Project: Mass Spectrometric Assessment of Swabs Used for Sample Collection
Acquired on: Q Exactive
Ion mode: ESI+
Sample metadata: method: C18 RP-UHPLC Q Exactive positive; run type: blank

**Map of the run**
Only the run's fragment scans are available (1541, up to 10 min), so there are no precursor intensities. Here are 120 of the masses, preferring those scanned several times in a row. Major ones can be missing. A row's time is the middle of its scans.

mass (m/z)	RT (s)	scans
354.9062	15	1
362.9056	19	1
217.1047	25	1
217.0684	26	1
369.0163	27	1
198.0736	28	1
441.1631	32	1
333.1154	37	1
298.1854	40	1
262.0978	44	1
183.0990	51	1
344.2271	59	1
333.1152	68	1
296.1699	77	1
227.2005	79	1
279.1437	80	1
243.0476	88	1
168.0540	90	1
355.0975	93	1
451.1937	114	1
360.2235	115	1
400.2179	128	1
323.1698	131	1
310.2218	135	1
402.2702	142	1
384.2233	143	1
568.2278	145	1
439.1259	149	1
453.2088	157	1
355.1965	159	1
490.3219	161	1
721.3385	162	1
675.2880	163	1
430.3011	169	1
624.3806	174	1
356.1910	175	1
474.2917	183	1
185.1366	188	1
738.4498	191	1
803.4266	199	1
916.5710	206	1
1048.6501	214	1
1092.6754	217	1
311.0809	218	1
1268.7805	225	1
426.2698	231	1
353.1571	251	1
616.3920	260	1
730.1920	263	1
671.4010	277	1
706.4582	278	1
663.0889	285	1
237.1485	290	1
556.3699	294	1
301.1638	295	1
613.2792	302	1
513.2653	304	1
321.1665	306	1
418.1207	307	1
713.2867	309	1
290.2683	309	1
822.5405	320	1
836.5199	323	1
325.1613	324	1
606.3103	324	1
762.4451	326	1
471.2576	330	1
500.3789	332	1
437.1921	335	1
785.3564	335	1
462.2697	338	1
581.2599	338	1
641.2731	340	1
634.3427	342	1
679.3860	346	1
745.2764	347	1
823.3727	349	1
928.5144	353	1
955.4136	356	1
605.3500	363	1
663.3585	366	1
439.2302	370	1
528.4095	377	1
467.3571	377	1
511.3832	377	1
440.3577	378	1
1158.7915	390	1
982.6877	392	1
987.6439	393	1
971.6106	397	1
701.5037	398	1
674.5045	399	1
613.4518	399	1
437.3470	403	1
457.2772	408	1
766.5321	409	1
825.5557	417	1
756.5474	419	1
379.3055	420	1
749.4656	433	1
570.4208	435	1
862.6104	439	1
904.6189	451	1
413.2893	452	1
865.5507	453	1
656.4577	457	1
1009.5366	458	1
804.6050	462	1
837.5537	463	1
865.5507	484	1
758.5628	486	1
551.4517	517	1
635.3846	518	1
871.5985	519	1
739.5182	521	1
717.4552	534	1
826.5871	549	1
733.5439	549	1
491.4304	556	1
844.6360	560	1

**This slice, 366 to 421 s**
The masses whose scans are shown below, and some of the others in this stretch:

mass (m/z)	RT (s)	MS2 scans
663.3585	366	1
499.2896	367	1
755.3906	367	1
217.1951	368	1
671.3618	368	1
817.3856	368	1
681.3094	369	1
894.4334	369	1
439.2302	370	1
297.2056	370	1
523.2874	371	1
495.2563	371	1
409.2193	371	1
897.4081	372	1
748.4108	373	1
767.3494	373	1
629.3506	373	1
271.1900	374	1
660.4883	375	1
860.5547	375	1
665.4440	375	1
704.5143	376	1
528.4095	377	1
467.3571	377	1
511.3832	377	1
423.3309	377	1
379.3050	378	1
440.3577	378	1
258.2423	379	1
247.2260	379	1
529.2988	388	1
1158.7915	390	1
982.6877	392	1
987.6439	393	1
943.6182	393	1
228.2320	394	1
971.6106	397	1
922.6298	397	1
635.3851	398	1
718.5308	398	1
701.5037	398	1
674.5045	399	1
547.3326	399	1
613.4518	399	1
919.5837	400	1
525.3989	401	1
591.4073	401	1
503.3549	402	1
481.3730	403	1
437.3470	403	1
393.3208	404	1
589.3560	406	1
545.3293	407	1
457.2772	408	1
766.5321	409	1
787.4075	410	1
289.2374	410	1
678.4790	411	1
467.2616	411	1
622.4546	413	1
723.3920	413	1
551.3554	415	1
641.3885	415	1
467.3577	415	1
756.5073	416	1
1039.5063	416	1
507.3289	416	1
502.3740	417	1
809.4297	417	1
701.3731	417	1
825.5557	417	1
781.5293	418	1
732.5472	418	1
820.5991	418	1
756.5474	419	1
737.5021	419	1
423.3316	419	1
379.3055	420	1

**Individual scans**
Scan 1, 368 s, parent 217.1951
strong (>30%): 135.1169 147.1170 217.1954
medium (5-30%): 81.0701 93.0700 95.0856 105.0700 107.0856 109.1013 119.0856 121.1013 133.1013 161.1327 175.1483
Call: Composition C16H25+; not identified further. (p = 1.00).
Peak assignments: 81.0701 C6H9+; 93.0700 C7H9+; 95.0856 C7H11+; 105.0700 C8H9+; 107.0856 C8H11+; 109.1013 C8H13+; 119.0856 C9H11+; 121.1013 C9H13+; 135.1169 C10H15+; 147.1170 C11H15+; 161.1327 C12H17+; 175.1483 C13H19+; 217.1954 C16H25+ (precursor)

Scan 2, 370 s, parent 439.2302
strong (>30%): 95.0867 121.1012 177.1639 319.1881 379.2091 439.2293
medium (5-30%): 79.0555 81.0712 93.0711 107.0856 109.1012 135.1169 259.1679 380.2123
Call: Likely formula C21H36O8 ([M+Na]+, ion C21H36NaO8+). (p = 0.97). Class: Carboxylic acids and derivatives.
Peak assignments: 107.0856 C8H11+; 109.1012 C8H13+; 121.1012 C9H13+; 135.1169 C10H15+; 177.1639 C13H21+; 259.1679 C15H24NaO2+; 319.1881 C17H28NaO4+; 379.2091 C19H32NaO6+; 439.2293 C21H36NaO8+ (precursor)

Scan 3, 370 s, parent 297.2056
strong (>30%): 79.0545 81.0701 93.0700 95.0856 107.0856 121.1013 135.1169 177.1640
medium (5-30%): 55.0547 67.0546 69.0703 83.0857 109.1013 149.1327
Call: Formula only (level 4): C17H28O4, [M+H]+.
Peak assignments: 55.0547 C4H7+; 67.0546 C5H7+; 69.0703 C5H9+; 79.0545 C6H7+; 81.0701 C6H9+; 83.0857 C6H11+; 93.0700 C7H9+; 95.0856 C7H11+; 107.0856 C8H11+; 109.1013 C8H13+; 121.1013 C9H13+; 135.1169 C10H15+; 149.1327 C11H17+; 177.1640 C13H21+

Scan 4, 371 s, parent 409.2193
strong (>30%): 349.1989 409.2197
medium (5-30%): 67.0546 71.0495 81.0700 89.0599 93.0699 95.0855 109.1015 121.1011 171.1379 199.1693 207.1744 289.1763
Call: Likely formula C20H34O7 ([M+Na]+, ion C20H34NaO7+). (p = 0.96).
Peak assignments: 67.0546 C5H7+; 71.0495 C4H7O+; 81.0700 C6H9+; 89.0599 C4H9O2+; 93.0699 C7H9+; 95.0855 C7H11+; 109.1015 C8H13+; 121.1011 C9H13+; 171.1379 C10H19O2+; 199.1693 C12H23O2+; 207.1744 C14H23O+; 349.1989 C18H30NaO5+; 409.2197 C20H34NaO7+ (precursor)

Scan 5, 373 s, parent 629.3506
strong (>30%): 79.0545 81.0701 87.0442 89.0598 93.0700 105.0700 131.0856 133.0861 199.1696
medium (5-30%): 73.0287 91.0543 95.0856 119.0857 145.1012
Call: By mass alone: 145.1012 C11H13+, 119.0857 C9H11+, 105.0700 C8H9+, 95.0856 C7H11+, 93.0700 C7H9+, 91.0543 C7H7+, 89.0598 C4H9O2+, 87.0442 C4H7O2+, 81.0701 C6H9+, 79.0545 C6H7+, 73.0287 C3H5O2+. Candidate ion formulas, none certain: C30H54NaO12+ 0.17.

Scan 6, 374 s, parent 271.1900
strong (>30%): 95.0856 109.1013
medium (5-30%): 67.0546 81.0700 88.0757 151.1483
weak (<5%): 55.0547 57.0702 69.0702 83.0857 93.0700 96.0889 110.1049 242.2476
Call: Likely formula C15H26O4 ([M+H]+, ion C15H27O4+). (p = 0.90).
Peak assignments: 67.0546 C5H7+; 81.0700 C6H9+; 95.0856 C7H11+; 109.1013 C8H13+; 151.1483 C11H19+

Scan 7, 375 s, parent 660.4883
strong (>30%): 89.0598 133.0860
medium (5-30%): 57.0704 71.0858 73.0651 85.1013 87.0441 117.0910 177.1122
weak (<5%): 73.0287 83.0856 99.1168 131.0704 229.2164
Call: Tentatively CCCCCCCCCCOCCOCCOCCOCCOCCOCCOCCOCCOCCOCCOCCO or a related isomer (C32H66O12, [M+NH4]+). (p = 0.61).
Peak assignments: 57.0704 C4H9+; 71.0858 C5H11+; 73.0287 C3H5O2+; 73.0651 C4H9O+; 85.1013 C6H13+; 87.0441 C4H7O2+; 89.0598 C4H9O2+; 117.0910 C6H13O2+

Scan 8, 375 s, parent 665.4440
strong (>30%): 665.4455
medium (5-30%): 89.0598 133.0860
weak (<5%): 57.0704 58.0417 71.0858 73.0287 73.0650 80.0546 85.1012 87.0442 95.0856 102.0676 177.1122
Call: Comes out with scan 7, and the two masses fit one molecule, C32H66O12, as [M+NH4]+ there and [M+Na]+ here. That would make the ion C32H66NaO12+.
Peak assignments: 57.0704 C4H9+; 71.0858 C5H11+; 73.0287 C3H5O2+; 73.0650 C4H9O+; 85.1012 C6H13+; 87.0442 C4H7O2+; 89.0598 C4H9O2+; 95.0856 C7H11+; 665.4455 C32H66NaO12+ (precursor)

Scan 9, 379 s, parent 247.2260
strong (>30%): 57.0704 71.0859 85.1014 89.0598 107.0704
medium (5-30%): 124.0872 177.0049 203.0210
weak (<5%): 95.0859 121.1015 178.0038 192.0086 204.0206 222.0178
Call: Tentatively 2-(2-decoxyethoxy)ethanol, CCCCCCCCCCOCCOCCO or a related isomer (C14H30O3, [M+H]+). (p = 0.69). Class: Organooxygen compounds.
Peak assignments: 57.0704 C4H9+; 71.0859 C5H11+; 85.1014 C6H13+; 107.0704 C4H11O3+

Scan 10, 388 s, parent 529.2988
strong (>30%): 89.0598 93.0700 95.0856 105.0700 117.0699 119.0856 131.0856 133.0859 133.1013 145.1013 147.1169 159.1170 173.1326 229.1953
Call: By mass alone: 173.1326 C13H17+, 159.1170 C12H15+, 147.1169 C11H15+, 145.1013 C11H13+, 119.0856 C9H11+, 117.0699 C9H9+, 105.0700 C8H9+, 95.0856 C7H11+, 93.0700 C7H9+, 89.0598 C4H9O2+.

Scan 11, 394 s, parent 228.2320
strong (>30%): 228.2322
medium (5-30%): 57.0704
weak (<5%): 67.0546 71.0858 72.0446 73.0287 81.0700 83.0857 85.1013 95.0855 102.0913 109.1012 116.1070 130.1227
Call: Likely formula C14H29NO ([M+H]+, ion C14H30NO+). (p = 0.95). Class: Fatty Acyls.
Peak assignments: 57.0704 C4H9+; 67.0546 C5H7+; 71.0858 C5H11+; 72.0446 C3H6NO+; 81.0700 C6H9+; 83.0857 C6H11+; 85.1013 C6H13+; 95.0855 C7H11+; 102.0913 C5H12NO+; 109.1012 C8H13+; 116.1070 C6H14NO+; 130.1227 C7H16NO+; 228.2322 C14H30NO+ (precursor)
Ranked candidates for C14H29NO [M+H]+: NN-Dimethyllauramide, CCCCCCCCCCCC(=O)N(C)C 43%; Tetradecanamide, CCCCCCCCCCCCCC(N)=O 13%; not listed 44%

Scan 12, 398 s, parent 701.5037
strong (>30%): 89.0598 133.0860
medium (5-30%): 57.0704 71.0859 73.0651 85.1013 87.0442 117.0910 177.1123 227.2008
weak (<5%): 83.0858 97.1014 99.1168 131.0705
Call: Composition C35H73O13+; not identified further. (p = 0.99). Class: Organooxygen compounds.
Peak assignments: 57.0704 C4H9+; 71.0859 C5H11+; 73.0651 C4H9O+; 85.1013 C6H13+; 87.0442 C4H7O2+; 89.0598 C4H9O2+; 117.0910 C6H13O2+; 227.2008 C14H27O2+

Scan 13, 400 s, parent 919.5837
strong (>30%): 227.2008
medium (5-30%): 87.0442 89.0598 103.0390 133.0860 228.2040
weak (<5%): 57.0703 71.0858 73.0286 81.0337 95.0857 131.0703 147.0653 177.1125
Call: By mass alone: 103.0390 C4H7O3+, 89.0598 C4H9O2+, 87.0442 C4H7O2+.

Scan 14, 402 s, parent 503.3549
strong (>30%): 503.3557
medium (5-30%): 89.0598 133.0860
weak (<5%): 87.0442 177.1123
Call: Likely formula C25H52O8 ([M+Na]+, ion C25H52NaO8+). (p = 0.91). Class: Organooxygen compounds. This ion alone may not settle the call.
Peak assignments: 87.0442 C4H7O2+; 89.0598 C4H9O2+; 503.3557 C25H52NaO8+ (precursor)

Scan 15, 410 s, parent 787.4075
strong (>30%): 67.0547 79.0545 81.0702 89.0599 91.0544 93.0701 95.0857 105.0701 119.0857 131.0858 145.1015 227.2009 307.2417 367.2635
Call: By mass alone: 145.1015 C11H13+, 119.0857 C9H11+, 105.0701 C8H9+, 95.0857 C7H11+, 93.0701 C7H9+, 91.0544 C7H7+, 89.0599 C4H9O2+, 81.0702 C6H9+, 79.0545 C6H7+, 67.0547 C5H7+.

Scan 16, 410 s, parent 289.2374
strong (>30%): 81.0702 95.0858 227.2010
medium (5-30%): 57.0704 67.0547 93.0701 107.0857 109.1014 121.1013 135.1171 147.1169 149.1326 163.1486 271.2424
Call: Likely formula C16H32O4 ([M+H]+, ion C16H33O4+). (p = 1.00). Class: Fatty Acyls.
Peak assignments: 57.0704 C4H9+; 67.0547 C5H7+; 81.0702 C6H9+; 93.0701 C7H9+; 95.0858 C7H11+; 107.0857 C8H11+; 109.1014 C8H13+; 121.1013 C9H13+; 135.1171 C10H15+; 147.1169 C11H15+; 149.1326 C11H17+; 227.2010 C14H27O2+
Ranked candidates for C16H32O4 [M+H]+: Diethylene glycol monolaurate, CCCCCCCCCCCC(=O)OCCOCCO 29%; not listed 71%

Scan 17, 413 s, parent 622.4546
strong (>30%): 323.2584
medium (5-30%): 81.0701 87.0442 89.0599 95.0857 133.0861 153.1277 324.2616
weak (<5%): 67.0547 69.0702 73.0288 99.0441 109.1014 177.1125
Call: Likely formula C32H60O10 ([M+NH4]+, ion C32H64NO10+). (p = 0.94). Class: Fatty Acyls.
Peak assignments: 69.0702 C5H9+; 81.0701 C6H9+; 87.0442 C4H7O2+; 89.0599 C4H9O2+; 95.0857 C7H11+; 99.0441 C5H7O2+; 153.1277 C10H17O+; 323.2584 C20H35O3+

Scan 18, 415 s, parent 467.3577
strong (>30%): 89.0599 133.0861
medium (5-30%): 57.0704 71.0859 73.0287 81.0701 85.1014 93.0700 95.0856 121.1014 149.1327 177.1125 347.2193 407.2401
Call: Tentatively CCCCCCCCCCOCCOCCOCCOCCOCCOCCOCCO or a related isomer (C24H50O8, [M+H]+). (p = 0.50). Class: Organooxygen compounds.
Peak assignments: 57.0704 C4H9+; 71.0859 C5H11+; 73.0287 C3H5O2+; 81.0701 C6H9+; 85.1014 C6H13+; 89.0599 C4H9O2+; 93.0700 C7H9+; 95.0856 C7H11+; 121.1014 C9H13+; 149.1327 C11H17+
Ranked candidates for C24H50O8 [M+H]+: CCCCCCCCCCOCCOCCOCCOCCOCCOCCOCCO 26%; not listed 74%

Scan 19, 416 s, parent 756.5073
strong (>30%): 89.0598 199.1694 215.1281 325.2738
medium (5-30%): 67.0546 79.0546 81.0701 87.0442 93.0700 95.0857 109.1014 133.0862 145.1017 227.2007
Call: Likely formula C37H70O14 ([M+NH4]+, ion C37H74NO14+). (p = 0.96).
Peak assignments: 67.0546 C5H7+; 79.0546 C6H7+; 81.0701 C6H9+; 87.0442 C4H7O2+; 89.0598 C4H9O2+; 93.0700 C7H9+; 95.0857 C7H11+; 109.1014 C8H13+; 145.1017 C11H13+; 199.1694 C12H23O2+; 215.1281 C11H19O4+; 227.2007 C14H27O2+; 325.2738 C20H37O3+

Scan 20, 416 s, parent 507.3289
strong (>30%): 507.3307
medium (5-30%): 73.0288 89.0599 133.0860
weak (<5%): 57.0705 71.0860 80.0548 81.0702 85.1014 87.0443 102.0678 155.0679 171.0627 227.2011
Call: Likely formula C27H48O7 ([M+Na]+, ion C27H48NaO7+). (p = 0.96).
Peak assignments: 57.0705 C4H9+; 71.0860 C5H11+; 73.0288 C3H5O2+; 81.0702 C6H9+; 85.1014 C6H13+; 87.0443 C4H7O2+; 155.0679 C6H12NaO3+; 171.0627 C6H12NaO4+; 227.2011 C14H27O2+; 507.3307 C27H48NaO7+ (precursor)
Ranked candidates for C27H48O7 [M+Na]+: CCCCCCC(C)(C)c1ccc(OCCOCCOCCOCCOCCOCCO)cc1 35%; CCCCCCCCCc1ccc(OCCOCCOCCOCCOCCOCCO)cc1 6%; not listed 59%

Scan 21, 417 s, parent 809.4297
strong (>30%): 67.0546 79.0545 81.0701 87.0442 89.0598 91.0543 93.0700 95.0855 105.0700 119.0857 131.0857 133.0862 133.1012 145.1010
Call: By mass alone: 145.1010 C11H13+, 119.0857 C9H11+, 105.0700 C8H9+, 95.0855 C7H11+, 93.0700 C7H9+, 91.0543 C7H7+, 89.0598 C4H9O2+, 87.0442 C4H7O2+, 81.0701 C6H9+, 79.0545 C6H7+, 67.0546 C5H7+.

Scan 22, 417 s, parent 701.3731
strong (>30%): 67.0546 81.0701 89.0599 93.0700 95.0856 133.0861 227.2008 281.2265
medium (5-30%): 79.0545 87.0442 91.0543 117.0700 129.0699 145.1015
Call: By mass alone: 145.1015 C11H13+, 129.0699 C10H9+, 117.0700 C9H9+, 95.0856 C7H11+, 93.0700 C7H9+, 91.0543 C7H7+, 89.0599 C4H9O2+, 87.0442 C4H7O2+, 81.0701 C6H9+, 79.0545 C6H7+, 67.0546 C5H7+. Candidate ion formulas, none certain: C35H57O14+ 0.23.

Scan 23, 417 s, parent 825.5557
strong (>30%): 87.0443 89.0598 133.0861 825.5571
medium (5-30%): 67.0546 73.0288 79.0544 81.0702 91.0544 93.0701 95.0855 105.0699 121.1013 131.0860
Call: Likely formula C40H82O15 ([M+Na]+, ion C40H82NaO15+). This ion alone may not settle the call. (p = 0.82).
Peak assignments: 67.0546 C5H7+; 73.0288 C3H5O2+; 79.0544 C6H7+; 81.0702 C6H9+; 87.0443 C4H7O2+; 89.0598 C4H9O2+; 91.0544 C7H7+; 93.0701 C7H9+; 95.0855 C7H11+; 105.0699 C8H9+; 121.1013 C9H13+; 825.5571 C40H82NaO15+ (precursor)

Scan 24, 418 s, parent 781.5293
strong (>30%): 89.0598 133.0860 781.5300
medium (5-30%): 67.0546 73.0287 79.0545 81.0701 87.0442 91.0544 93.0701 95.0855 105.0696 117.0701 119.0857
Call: Likely formula C38H78O14 ([M+Na]+, ion C38H78NaO14+). (p = 0.85). Class: Organooxygen compounds. This ion alone may not settle the call.
Peak assignments: 67.0546 C5H7+; 73.0287 C3H5O2+; 79.0545 C6H7+; 81.0701 C6H9+; 87.0442 C4H7O2+; 89.0598 C4H9O2+; 91.0544 C7H7+; 93.0701 C7H9+; 95.0855 C7H11+; 105.0696 C8H9+; 117.0701 C9H9+; 119.0857 C9H11+; 781.5300 C38H78NaO14+ (precursor)

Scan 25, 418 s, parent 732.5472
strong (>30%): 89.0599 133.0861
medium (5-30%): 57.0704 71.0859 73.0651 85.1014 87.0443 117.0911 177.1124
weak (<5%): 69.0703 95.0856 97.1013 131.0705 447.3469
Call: Likely formula C36H74O13 ([M+NH4]+, ion C36H78NO13+). (p = 0.90).
Peak assignments: 57.0704 C4H9+; 71.0859 C5H11+; 73.0651 C4H9O+; 85.1014 C6H13+; 87.0443 C4H7O2+; 89.0599 C4H9O2+; 117.0911 C6H13O2+
Ranked candidates for C36H74O13 [M+NH4]+: CCCCCCCCCCCCOCCOCCOCCOCCOCCOCCOCCOCCOCCOCCOCCOCCO 46%; not listed 54%

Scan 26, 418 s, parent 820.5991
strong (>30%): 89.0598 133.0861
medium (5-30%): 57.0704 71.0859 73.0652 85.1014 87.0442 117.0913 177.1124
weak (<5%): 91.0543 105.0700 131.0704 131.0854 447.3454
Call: Appears at about the same time as scan 23, and the two masses fit one molecule, C40H82O15, as [M+Na]+ there and [M+NH4]+ here. That would make the ion C40H86NO15+.
Peak assignments: 57.0704 C4H9+; 71.0859 C5H11+; 73.0652 C4H9O+; 85.1014 C6H13+; 87.0442 C4H7O2+; 89.0598 C4H9O2+; 91.0543 C7H7+; 105.0700 C8H9+; 117.0913 C6H13O2+; 131.0704 C6H11O3+

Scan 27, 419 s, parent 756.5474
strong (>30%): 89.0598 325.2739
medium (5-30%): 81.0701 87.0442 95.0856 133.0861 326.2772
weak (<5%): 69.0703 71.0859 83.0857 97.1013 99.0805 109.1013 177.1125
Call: Best ion formula, uncertain: C38H78NO13+. This ion alone may not settle the call. (p = 0.54).
Peak assignments: 81.0701 C6H9+; 87.0442 C4H7O2+; 89.0598 C4H9O2+; 95.0856 C7H11+; 325.2739 C20H37O3+

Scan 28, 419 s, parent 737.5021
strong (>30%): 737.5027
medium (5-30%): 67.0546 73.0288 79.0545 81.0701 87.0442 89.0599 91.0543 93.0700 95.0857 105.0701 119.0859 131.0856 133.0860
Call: Comes out with scan 25, and together they fit one molecule, C36H74O13, as [M+NH4]+ there and [M+Na]+ here. So this ion is probably C36H74NaO13+.
Peak assignments: 67.0546 C5H7+; 73.0288 C3H5O2+; 79.0545 C6H7+; 81.0701 C6H9+; 87.0442 C4H7O2+; 89.0599 C4H9O2+; 91.0543 C7H7+; 93.0700 C7H9+; 95.0857 C7H11+; 105.0701 C8H9+; 119.0859 C9H11+; 737.5027 C36H74NaO13+ (precursor)

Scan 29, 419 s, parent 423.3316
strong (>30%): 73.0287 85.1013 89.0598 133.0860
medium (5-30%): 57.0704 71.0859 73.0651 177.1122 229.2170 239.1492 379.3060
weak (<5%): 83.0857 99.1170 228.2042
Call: Tentatively CCCCCCCCCCOCCOCCOCCOCCOCCOCCO or a related isomer (C22H46O7, [M+H]+). (p = 0.57). Class: Organooxygen compounds.
Peak assignments: 57.0704 C4H9+; 71.0859 C5H11+; 73.0287 C3H5O2+; 73.0651 C4H9O+; 83.0857 C6H11+; 85.1013 C6H13+; 89.0598 C4H9O2+; 229.2170 C14H29O2+; 239.1492 C10H23O6+; 379.3060 C20H43O6+

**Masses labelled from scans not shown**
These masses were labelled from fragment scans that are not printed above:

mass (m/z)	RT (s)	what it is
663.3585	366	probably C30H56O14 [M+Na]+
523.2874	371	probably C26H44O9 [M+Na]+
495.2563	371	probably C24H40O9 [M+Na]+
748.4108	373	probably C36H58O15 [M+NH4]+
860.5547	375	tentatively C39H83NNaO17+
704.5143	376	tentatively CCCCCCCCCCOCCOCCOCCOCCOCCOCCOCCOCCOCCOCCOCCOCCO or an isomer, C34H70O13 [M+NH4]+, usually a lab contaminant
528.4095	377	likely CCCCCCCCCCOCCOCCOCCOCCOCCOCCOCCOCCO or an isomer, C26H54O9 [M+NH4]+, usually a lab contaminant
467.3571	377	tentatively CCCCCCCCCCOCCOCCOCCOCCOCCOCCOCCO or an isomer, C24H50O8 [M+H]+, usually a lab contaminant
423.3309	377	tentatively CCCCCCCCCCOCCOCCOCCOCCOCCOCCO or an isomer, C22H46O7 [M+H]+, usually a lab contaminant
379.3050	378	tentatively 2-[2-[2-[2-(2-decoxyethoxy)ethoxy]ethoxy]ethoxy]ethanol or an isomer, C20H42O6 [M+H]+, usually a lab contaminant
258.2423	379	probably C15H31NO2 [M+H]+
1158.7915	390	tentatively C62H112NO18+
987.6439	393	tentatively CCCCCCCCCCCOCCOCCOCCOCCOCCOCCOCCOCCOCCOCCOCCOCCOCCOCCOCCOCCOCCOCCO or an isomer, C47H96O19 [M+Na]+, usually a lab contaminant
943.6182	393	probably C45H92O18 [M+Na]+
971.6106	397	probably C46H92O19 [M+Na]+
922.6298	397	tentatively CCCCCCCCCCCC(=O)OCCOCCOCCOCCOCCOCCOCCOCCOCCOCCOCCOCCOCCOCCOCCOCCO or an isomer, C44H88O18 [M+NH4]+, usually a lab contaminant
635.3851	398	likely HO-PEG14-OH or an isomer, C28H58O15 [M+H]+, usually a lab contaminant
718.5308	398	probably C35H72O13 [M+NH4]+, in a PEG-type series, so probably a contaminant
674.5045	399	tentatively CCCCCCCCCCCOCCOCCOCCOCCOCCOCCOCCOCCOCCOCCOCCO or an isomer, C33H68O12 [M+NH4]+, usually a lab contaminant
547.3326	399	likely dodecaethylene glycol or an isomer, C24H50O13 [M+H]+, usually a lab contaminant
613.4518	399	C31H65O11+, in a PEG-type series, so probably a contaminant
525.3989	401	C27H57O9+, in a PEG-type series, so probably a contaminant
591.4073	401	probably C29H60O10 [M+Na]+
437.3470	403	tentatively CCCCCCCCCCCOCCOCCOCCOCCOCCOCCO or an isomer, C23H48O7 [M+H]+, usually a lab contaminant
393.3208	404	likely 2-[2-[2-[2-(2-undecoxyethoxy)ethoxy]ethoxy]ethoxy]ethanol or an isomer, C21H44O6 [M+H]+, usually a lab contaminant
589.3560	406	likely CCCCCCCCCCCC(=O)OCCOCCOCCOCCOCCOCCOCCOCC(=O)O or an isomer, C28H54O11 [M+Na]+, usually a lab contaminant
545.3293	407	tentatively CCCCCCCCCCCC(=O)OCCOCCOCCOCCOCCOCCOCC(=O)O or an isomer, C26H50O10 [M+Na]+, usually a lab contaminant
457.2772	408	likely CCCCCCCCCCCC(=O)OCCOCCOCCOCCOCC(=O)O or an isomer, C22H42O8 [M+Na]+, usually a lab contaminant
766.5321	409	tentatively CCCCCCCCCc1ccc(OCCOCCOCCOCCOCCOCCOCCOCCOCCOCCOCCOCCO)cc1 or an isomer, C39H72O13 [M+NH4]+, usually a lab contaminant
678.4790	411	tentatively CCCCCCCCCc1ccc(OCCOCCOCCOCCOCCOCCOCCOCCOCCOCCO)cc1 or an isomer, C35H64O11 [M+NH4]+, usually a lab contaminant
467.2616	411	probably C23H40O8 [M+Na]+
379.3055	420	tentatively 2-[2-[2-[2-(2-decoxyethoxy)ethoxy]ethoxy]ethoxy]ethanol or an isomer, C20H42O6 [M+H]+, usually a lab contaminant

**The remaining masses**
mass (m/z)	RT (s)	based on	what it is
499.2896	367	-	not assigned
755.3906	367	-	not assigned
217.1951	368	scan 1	C16H25+
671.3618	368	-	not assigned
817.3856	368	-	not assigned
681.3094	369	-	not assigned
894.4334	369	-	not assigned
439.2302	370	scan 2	probably C21H36O8 [M+Na]+
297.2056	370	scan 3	probably C17H28O4 [M+H]+
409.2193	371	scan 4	probably C20H34O7 [M+Na]+
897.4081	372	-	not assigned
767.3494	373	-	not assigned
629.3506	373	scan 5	not assigned
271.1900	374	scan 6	probably C15H26O4 [M+H]+
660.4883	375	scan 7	tentatively CCCCCCCCCCOCCOCCOCCOCCOCCOCCOCCOCCOCCOCCOCCO or an isomer, C32H66O12 [M+NH4]+, usually a lab contaminant
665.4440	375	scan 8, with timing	probably [M+Na]+ of the molecule that gives 660.4883 (tentatively CCCCCCCCCCOCCOCCOCCOCCOCCOCCOCCOCCOCCOCCOCCO or an isomer), usually a lab contaminant
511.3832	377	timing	probably [M+H]+ of the molecule that gives 528.4095 (likely CCCCCCCCCCOCCOCCOCCOCCOCCOCCOCCOCCO or an isomer), usually a lab contaminant
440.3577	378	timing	probably [M+NH4]+ of the molecule that gives 423.3309 (tentatively CCCCCCCCCCOCCOCCOCCOCCOCCOCCO or an isomer), usually a lab contaminant
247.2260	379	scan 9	tentatively 2-(2-decoxyethoxy)ethanol or an isomer, C14H30O3 [M+H]+, usually a lab contaminant
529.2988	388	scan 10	not assigned
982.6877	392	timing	probably [M+NH4]+ of the molecule that gives 987.6439 (C47H96O19), usually a lab contaminant
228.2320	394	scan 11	probably C14H29NO [M+H]+
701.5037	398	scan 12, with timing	probably [M+H]+ of the molecule that gives 718.5308 (C35H72O13), in a PEG-type series, so probably a contaminant
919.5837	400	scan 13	not assigned
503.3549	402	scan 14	probably C25H52O8 [M+Na]+
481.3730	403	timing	probably [M+H]+ of the molecule that gives 503.3549 (C25H52O8)
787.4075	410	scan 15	not assigned
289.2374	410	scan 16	probably C16H32O4 [M+H]+
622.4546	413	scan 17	probably C32H60O10 [M+NH4]+
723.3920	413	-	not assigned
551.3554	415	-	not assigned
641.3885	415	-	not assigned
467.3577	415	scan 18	tentatively CCCCCCCCCCOCCOCCOCCOCCOCCOCCOCCO or an isomer, C24H50O8 [M+H]+, usually a lab contaminant
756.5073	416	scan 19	probably C37H70O14 [M+NH4]+
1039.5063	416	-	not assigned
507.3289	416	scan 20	probably C27H48O7 [M+Na]+
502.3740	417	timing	probably [M+NH4]+ of the molecule that gives 507.3289 (C27H48O7)
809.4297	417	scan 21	not assigned
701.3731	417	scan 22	not assigned
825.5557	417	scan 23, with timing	probably [M+Na]+ of the molecule that gives 820.5991 (C40H82O15), in a PEG-type series, so probably a contaminant
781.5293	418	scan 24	probably C38H78O14 [M+Na]+
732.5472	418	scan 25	probably C36H74O13 [M+NH4]+, in a PEG-type series, so probably a contaminant
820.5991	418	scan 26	probably C40H82O15 [M+NH4]+, in a PEG-type series, so probably a contaminant
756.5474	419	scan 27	tentatively C38H78NO13+
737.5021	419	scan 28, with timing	probably [M+Na]+ of the molecule that gives 732.5472 (C36H74O13), in a PEG-type series, so probably a contaminant
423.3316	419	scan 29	tentatively CCCCCCCCCCOCCOCCOCCOCCOCCOCCO or an isomer, C22H46O7 [M+H]+, usually a lab contaminant

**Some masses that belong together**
- At 375 s, 2 masses probably come from one molecule, tentatively CCCCCCCCCCOCCOCCOCCOCCOCCOCCOCCOCCOCCOCCOCCO or an isomer (C32H66O12), usually a lab contaminant: 660.4883 [M+NH4]+ and 665.4440 [M+Na]+.
- At 377 s, 2 masses probably come from one molecule, likely CCCCCCCCCCOCCOCCOCCOCCOCCOCCOCCOCCO or an isomer (C26H54O9), usually a lab contaminant: 528.4095 [M+NH4]+ and 511.3832 [M+H]+.
- At 377 s, 2 masses probably come from one molecule, tentatively CCCCCCCCCCOCCOCCOCCOCCOCCOCCO or an isomer (C22H46O7), usually a lab contaminant: 423.3309 [M+H]+ and 440.3577 [M+NH4]+.
- At 393 s, 2 masses probably come from one molecule, tentatively CCCCCCCCCCCOCCOCCOCCOCCOCCOCCOCCOCCOCCOCCOCCOCCOCCOCCOCCOCCOCCOCCO or an isomer (C47H96O19), usually a lab contaminant: 987.6439 [M+Na]+ and 982.6877 [M+NH4]+.
- At 398 s, 2 masses probably come from one molecule, C35H72O13, in a PEG-type series, so probably a contaminant: 718.5308 [M+NH4]+ and 701.5037 [M+H]+.
- At 402 s, 2 masses probably come from one molecule, C25H52O8: 503.3549 [M+Na]+ and 481.3730 [M+H]+.
- At 416 s, 2 masses probably come from one molecule, C27H48O7: 507.3289 [M+Na]+ and 502.3740 [M+NH4]+.
- At 418 s, 2 masses probably come from one molecule, C36H74O13, in a PEG-type series, so probably a contaminant: 732.5472 [M+NH4]+ and 737.5021 [M+Na]+.
- At 418 s, 2 masses probably come from one molecule, C40H82O15, in a PEG-type series, so probably a contaminant: 820.5991 [M+NH4]+ and 825.5557 [M+Na]+.